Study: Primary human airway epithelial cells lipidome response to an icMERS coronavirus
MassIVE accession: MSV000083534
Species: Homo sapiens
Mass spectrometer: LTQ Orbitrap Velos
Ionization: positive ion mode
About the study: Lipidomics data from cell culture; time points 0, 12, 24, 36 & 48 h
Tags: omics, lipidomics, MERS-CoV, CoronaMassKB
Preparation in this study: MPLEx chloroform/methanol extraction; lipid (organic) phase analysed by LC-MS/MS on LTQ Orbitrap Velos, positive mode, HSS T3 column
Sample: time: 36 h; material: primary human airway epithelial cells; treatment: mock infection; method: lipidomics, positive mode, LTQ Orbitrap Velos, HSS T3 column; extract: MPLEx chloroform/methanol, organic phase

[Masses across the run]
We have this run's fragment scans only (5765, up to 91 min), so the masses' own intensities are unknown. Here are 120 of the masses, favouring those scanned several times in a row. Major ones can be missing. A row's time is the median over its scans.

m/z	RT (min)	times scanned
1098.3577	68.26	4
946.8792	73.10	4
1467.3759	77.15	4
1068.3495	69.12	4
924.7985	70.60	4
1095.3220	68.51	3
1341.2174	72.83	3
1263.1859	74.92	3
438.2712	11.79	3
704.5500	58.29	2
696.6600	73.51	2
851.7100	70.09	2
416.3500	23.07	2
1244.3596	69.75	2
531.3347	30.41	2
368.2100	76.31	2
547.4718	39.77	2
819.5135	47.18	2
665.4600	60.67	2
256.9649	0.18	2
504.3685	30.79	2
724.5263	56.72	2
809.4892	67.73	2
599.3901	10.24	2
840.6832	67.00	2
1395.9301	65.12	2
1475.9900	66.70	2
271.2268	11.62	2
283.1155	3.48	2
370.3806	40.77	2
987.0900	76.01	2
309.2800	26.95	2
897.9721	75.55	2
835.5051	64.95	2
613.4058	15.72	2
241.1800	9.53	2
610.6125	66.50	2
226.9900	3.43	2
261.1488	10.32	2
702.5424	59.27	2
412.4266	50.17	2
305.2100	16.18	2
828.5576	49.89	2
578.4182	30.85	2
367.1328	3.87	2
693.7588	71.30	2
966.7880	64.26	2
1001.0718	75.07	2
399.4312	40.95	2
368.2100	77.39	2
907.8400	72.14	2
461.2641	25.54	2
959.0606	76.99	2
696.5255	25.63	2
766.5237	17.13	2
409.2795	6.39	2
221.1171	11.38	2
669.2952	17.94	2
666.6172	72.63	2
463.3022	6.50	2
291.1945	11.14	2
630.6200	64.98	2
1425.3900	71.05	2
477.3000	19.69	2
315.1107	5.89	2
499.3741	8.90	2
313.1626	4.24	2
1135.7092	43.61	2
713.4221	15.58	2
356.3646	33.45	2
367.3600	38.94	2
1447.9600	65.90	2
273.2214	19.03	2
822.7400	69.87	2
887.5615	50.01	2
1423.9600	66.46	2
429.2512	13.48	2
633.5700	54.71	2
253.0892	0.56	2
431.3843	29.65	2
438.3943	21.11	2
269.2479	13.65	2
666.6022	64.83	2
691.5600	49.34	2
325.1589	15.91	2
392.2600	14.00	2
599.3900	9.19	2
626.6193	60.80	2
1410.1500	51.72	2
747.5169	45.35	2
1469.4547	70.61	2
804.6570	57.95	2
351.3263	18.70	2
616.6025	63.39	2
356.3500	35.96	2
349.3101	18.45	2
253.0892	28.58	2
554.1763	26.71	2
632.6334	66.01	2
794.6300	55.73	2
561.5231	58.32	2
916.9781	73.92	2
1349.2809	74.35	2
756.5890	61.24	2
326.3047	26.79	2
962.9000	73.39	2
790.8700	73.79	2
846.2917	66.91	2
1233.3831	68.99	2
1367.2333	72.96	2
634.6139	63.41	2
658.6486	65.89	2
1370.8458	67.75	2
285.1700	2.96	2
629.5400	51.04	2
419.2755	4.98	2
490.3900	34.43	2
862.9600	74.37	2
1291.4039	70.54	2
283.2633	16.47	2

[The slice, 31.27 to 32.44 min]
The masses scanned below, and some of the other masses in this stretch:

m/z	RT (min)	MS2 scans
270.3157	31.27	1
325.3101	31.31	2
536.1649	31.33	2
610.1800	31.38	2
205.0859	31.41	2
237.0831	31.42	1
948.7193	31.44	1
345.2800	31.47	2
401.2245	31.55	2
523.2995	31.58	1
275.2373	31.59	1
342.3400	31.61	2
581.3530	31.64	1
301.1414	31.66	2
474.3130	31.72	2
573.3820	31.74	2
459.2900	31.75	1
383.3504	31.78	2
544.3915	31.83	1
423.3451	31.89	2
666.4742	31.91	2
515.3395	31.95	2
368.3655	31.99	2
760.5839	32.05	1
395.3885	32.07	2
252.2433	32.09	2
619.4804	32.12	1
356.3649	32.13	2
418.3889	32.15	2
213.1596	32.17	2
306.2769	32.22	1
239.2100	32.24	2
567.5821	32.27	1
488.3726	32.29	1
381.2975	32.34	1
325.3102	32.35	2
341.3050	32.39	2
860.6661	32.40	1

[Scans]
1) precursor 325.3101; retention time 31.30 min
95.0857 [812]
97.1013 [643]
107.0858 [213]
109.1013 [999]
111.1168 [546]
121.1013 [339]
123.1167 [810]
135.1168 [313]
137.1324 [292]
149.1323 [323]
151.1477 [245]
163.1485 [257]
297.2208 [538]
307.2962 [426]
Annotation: Likely formula C21H40O2 ([M+H]+, ion C21H41O2+). (p = 0.88).
Peak assignments:
163.1485: C12H19+
151.1477: C11H19+
149.1323: C11H17+
137.1324: C10H17+
135.1168: C10H15+
123.1167: C9H15+
121.1013: C9H13+
111.1168: C8H15+
109.1013: C8H13+
107.0858: C8H11+
97.1013: C7H13+
95.0857: C7H11+

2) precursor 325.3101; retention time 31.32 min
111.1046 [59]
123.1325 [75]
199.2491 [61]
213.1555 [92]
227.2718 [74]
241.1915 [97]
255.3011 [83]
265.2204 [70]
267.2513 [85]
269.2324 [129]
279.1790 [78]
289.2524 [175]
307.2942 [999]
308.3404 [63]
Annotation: Composition C21H41O2+; not identified further. A better scan would help confirm this. Much of the strong signal is not assigned to this ion.

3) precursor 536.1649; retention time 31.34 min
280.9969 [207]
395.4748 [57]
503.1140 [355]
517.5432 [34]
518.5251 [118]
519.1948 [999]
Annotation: Likely siloxane background ion. A better scan would help confirm this. (p = 0.93)

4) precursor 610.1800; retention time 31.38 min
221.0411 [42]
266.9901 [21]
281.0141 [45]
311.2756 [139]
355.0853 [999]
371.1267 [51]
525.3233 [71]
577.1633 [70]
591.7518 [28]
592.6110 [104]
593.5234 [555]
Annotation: Likely siloxane background ion. A better scan would help confirm this. (p = 0.93)

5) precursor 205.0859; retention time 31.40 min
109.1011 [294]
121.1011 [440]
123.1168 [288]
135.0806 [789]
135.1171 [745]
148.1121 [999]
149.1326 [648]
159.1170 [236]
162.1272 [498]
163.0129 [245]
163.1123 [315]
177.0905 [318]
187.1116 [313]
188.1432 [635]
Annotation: Tentative composition C12H13O3+. The call may need more than this one scan.

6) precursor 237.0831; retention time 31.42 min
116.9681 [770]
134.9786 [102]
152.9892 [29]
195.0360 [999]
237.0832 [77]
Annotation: Likely inorganic or metal-containing ion. (p = 0.93)

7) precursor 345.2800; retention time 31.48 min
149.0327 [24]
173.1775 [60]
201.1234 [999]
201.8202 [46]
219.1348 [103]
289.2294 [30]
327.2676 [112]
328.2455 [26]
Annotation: Composition C23H37O2+; not identified further. A better scan would help confirm this. Much of the strong signal is not assigned to this ion.

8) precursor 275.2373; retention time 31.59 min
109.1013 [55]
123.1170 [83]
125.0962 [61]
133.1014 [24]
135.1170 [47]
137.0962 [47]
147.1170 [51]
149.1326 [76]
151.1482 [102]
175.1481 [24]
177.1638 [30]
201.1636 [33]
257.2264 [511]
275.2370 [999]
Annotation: Likely formula C19H30O ([M+H]+, ion C19H31O+). (p = 0.81).
Peak assignments:
275.2370: precursor
257.2264: C19H29+ loss of H2O
201.1636: C15H21+ loss of C4H10O
177.1638: C13H21+ loss of C6H10O
175.1481: C13H19+
151.1482: C11H19+
149.1326: C11H17+
147.1170: C11H15+
137.0962: C9H13O+
135.1170: C10H15+
133.1014: C10H13+
125.0962: C8H13O+
123.1170: C9H15+
109.1013: C8H13+

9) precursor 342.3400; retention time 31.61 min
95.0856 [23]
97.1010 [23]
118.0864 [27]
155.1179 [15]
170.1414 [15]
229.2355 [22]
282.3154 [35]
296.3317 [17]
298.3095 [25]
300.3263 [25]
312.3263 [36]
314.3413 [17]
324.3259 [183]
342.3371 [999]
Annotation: By mass alone: 118.0864 C5H12NO2+, 97.1010 C7H13+, 95.0856 C7H11+.

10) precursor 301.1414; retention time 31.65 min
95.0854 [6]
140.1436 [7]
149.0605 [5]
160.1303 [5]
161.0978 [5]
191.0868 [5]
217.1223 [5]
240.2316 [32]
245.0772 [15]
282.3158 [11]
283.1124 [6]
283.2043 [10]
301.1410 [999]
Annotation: Tentative composition C16H22NaO4+. A better scan would help confirm this.

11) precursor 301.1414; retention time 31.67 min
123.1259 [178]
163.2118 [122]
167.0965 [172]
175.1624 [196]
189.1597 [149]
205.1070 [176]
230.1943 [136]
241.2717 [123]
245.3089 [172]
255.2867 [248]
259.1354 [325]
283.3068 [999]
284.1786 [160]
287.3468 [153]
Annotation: Tentative composition C16H22NaO4+. A better scan would help confirm this.

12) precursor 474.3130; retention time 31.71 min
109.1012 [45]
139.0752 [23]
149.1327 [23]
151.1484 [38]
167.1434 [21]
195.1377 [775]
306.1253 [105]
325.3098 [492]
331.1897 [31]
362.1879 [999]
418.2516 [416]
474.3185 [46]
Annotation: Mass differences fit C4H8 to 418.2516. Tentative formulas, best first: C28H45NO3P+, score 0.14.

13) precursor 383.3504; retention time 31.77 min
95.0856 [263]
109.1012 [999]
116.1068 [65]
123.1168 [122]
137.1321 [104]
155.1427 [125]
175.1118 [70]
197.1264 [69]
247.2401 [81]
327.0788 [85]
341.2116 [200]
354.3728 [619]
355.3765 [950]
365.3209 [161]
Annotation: By mass alone: 137.1321 C10H17+, 123.1168 C9H15+, 109.1012 C8H13+, 95.0856 C7H11+.

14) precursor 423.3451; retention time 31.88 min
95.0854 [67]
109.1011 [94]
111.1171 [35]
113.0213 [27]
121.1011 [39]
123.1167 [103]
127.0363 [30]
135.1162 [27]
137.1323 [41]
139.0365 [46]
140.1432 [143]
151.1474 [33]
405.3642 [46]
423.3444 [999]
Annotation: By mass alone: 140.1432 C9H18N+, 137.1323 C10H17+, 123.1167 C9H15+, 121.1011 C9H13+, 111.1171 C8H15+, 109.1011 C8H13+, 95.0854 C7H11+.

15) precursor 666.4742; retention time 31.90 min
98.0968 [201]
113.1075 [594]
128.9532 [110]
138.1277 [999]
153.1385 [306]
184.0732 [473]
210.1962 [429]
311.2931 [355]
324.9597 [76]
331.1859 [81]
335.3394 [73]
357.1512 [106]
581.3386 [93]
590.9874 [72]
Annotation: By mass alone: 153.1385 C9H17N2+, 138.1277 C9H16N+, 113.1075 C6H13N2+, 98.0968 C6H12N+.

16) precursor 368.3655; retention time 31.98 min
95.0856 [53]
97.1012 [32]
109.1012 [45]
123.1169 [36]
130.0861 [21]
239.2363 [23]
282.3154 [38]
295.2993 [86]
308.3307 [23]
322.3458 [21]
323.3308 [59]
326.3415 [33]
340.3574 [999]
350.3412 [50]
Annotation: By mass alone: 95.0856 C7H11+. Tentative formulas, best first: C22H46N3O+, score 0.14.

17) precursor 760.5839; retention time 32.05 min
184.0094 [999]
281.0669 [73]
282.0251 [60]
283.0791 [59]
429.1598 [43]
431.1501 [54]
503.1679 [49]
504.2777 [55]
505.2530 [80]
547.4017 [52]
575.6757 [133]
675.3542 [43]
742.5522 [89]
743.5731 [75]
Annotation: Composition C42H83NO8P+; not identified further.

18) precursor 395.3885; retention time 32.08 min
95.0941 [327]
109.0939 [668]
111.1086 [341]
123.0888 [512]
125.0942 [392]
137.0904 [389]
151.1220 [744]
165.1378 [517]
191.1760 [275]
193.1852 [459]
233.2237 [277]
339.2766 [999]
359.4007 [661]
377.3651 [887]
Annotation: Composition C26H51O2+; not identified further. A better scan would help confirm this. Much of the strong signal is not assigned to this ion.

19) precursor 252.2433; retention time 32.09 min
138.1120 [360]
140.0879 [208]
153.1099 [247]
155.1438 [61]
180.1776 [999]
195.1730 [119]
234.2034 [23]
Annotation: Composition C15H30N3+; not identified further. A better scan would help confirm this. Much of the strong signal is not assigned to this ion.

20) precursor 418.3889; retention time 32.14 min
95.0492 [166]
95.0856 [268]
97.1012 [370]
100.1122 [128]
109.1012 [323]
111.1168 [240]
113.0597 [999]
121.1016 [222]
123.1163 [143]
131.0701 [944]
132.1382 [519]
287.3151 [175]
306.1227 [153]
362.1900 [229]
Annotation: By mass alone: 132.1382 C7H18NO+, 123.1163 C9H15+, 121.1016 C9H13+, 111.1168 C8H15+, 109.1012 C8H13+, 100.1122 C6H14N+, 97.1012 C7H13+, 95.0856 C7H11+. Tentative formulas, best first: C24H52NO4+, score 0.49.

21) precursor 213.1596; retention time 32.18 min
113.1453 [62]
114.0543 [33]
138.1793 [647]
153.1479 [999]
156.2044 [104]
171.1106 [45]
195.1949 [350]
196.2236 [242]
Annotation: Composition C11H21N2O2+; not identified further. A better scan would help confirm this. Much of the strong signal is not assigned to this ion.

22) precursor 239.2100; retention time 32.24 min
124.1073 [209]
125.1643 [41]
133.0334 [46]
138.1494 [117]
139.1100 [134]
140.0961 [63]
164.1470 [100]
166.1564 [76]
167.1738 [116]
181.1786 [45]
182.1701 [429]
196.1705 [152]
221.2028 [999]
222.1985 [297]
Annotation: Composition C14H27N2O+; not identified further. A better scan would help confirm this. Much of the strong signal is not assigned to this ion.

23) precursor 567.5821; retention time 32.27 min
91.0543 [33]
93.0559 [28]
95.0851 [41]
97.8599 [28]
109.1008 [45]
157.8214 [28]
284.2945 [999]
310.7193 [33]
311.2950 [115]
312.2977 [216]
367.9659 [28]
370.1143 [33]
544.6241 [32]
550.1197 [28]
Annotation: The ion at 284.2945 would be the monomer if this is a proton-bound dimer. Tentative formulas, best first: C36H75N2O2+, score 0.31.

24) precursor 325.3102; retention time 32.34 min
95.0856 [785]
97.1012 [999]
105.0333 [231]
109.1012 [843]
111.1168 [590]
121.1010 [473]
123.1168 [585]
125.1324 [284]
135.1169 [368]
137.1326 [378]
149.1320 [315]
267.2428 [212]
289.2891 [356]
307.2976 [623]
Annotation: Likely formula C21H40O2 ([M+H]+, ion C21H41O2+). (p = 0.78).
Peak assignments:
307.2976: C21H39O+ loss of H2O
289.2891: C21H37+ loss of 2 H2O
149.1320: C11H17+
137.1326: C10H17+
135.1169: C10H15+
125.1324: C9H17+
123.1168: C9H15+
121.1010: C9H13+
111.1168: C8H15+
109.1012: C8H13+
97.1012: C7H13+
95.0856: C7H11+

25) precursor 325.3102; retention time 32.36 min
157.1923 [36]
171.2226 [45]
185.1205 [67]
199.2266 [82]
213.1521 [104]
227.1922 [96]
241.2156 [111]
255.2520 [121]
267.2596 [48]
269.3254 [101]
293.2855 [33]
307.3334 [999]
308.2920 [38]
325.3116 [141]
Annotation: Composition C21H41O2+; not identified further. A better scan would help confirm this. Much of the strong signal is not assigned to this ion.

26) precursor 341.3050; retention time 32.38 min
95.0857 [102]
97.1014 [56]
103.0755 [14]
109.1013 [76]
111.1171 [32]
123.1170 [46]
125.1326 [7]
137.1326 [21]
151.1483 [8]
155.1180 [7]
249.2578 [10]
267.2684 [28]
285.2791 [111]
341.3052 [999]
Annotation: Probably MG 18:0, C21H42O4, as [M+H-H2O]+. (p = 0.83).
Peak assignments:
341.3052: precursor
285.2791: C18H37O2+ loss of C3H4O
267.2684: C18H35O+ loss of C3H6O2
249.2578: C18H33+ loss of C3H8O3
151.1483: C11H19+
137.1326: C10H17+
125.1326: C9H17+
123.1170: C9H15+
111.1171: C8H15+
109.1013: C8H13+
103.0755: C5H11O2+
97.1014: C7H13+
95.0857: C7H11+

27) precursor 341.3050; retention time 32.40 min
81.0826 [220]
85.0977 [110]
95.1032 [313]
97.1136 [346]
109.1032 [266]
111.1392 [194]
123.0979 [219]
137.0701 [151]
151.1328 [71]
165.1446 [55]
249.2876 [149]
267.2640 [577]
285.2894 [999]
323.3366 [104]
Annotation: Tentative composition C21H41O3+. Much of the strong signal is not assigned to this ion.

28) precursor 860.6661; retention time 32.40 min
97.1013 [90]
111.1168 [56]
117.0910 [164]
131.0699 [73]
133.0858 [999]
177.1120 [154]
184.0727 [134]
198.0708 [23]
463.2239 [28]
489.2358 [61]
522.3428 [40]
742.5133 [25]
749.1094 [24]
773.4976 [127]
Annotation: Tentatively CCCCCCCCCCCCCCCCCCOCCOCCOCCOCCOCCOCCOCCOCCOCCOCCOCCOCCOCCO or a related isomer (C44H90O14, [M+NH4]+). (p = 0.52). Likely class: Organooxygen compounds.
Peak assignments:
177.1120: C8H17O4+
133.0858: C6H13O3+
131.0699: C6H11O3+
117.0910: C6H13O2+
111.1168: C8H15+
97.1013: C7H13+

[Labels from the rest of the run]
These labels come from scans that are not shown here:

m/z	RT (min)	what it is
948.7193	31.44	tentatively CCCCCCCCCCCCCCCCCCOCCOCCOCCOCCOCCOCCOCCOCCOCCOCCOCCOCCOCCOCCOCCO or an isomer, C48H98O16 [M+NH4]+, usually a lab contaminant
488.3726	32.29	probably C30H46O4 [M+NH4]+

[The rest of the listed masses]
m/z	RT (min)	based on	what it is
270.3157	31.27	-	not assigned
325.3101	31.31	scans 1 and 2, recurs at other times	probably C21H40O2 [M+H]+ (perhaps background, or a peak's tail)
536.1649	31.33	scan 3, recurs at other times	probably a siloxane background ion (perhaps background, or a peak's tail)
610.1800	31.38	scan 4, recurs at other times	probably a siloxane background ion (perhaps background, or a peak's tail)
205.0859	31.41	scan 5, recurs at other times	tentatively C12H13O3+ (perhaps background, or a peak's tail)
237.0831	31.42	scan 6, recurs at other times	probably an inorganic or metal-containing ion (perhaps background, or a peak's tail)
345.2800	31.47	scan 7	probably C23H37O2+ (the spectrum may be mixed)
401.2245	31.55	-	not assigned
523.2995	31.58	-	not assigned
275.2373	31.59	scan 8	probably C19H30O [M+H]+
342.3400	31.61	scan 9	not assigned
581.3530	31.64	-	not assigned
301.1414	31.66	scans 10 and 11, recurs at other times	tentatively C16H22NaO4+ (perhaps background, or a peak's tail)
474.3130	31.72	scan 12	not assigned
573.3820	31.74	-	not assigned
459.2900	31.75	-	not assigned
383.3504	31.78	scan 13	not assigned
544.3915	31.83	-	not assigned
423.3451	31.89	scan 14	not assigned
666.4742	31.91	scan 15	not assigned
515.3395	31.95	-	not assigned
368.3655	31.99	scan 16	not assigned
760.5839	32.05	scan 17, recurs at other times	probably C42H83NO8P+ (perhaps background, or a peak's tail)
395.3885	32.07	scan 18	probably C26H51O2+ (the spectrum may be mixed)
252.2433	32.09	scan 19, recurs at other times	probably C15H30N3+ (the spectrum may be mixed) (perhaps background, or a peak's tail)
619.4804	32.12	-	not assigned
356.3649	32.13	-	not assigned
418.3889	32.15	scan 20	not assigned
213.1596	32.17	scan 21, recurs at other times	probably C11H21N2O2+ (the spectrum may be mixed) (perhaps background, or a peak's tail)
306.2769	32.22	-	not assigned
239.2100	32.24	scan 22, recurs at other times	probably C14H27N2O+ (the spectrum may be mixed) (perhaps background, or a peak's tail)
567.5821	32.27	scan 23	not assigned
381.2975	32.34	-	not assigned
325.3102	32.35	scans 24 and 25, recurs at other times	probably C21H40O2 [M+H]+ (perhaps background, or a peak's tail)
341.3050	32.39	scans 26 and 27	likely MG 18:0, C21H42O4 [M+H-H2O]+
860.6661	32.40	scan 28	tentatively CCCCCCCCCCCCCCCCCCOCCOCCOCCOCCOCCOCCOCCOCCOCCOCCOCCOCCOCCO or an isomer, C44H90O14 [M+NH4]+, usually a lab contaminant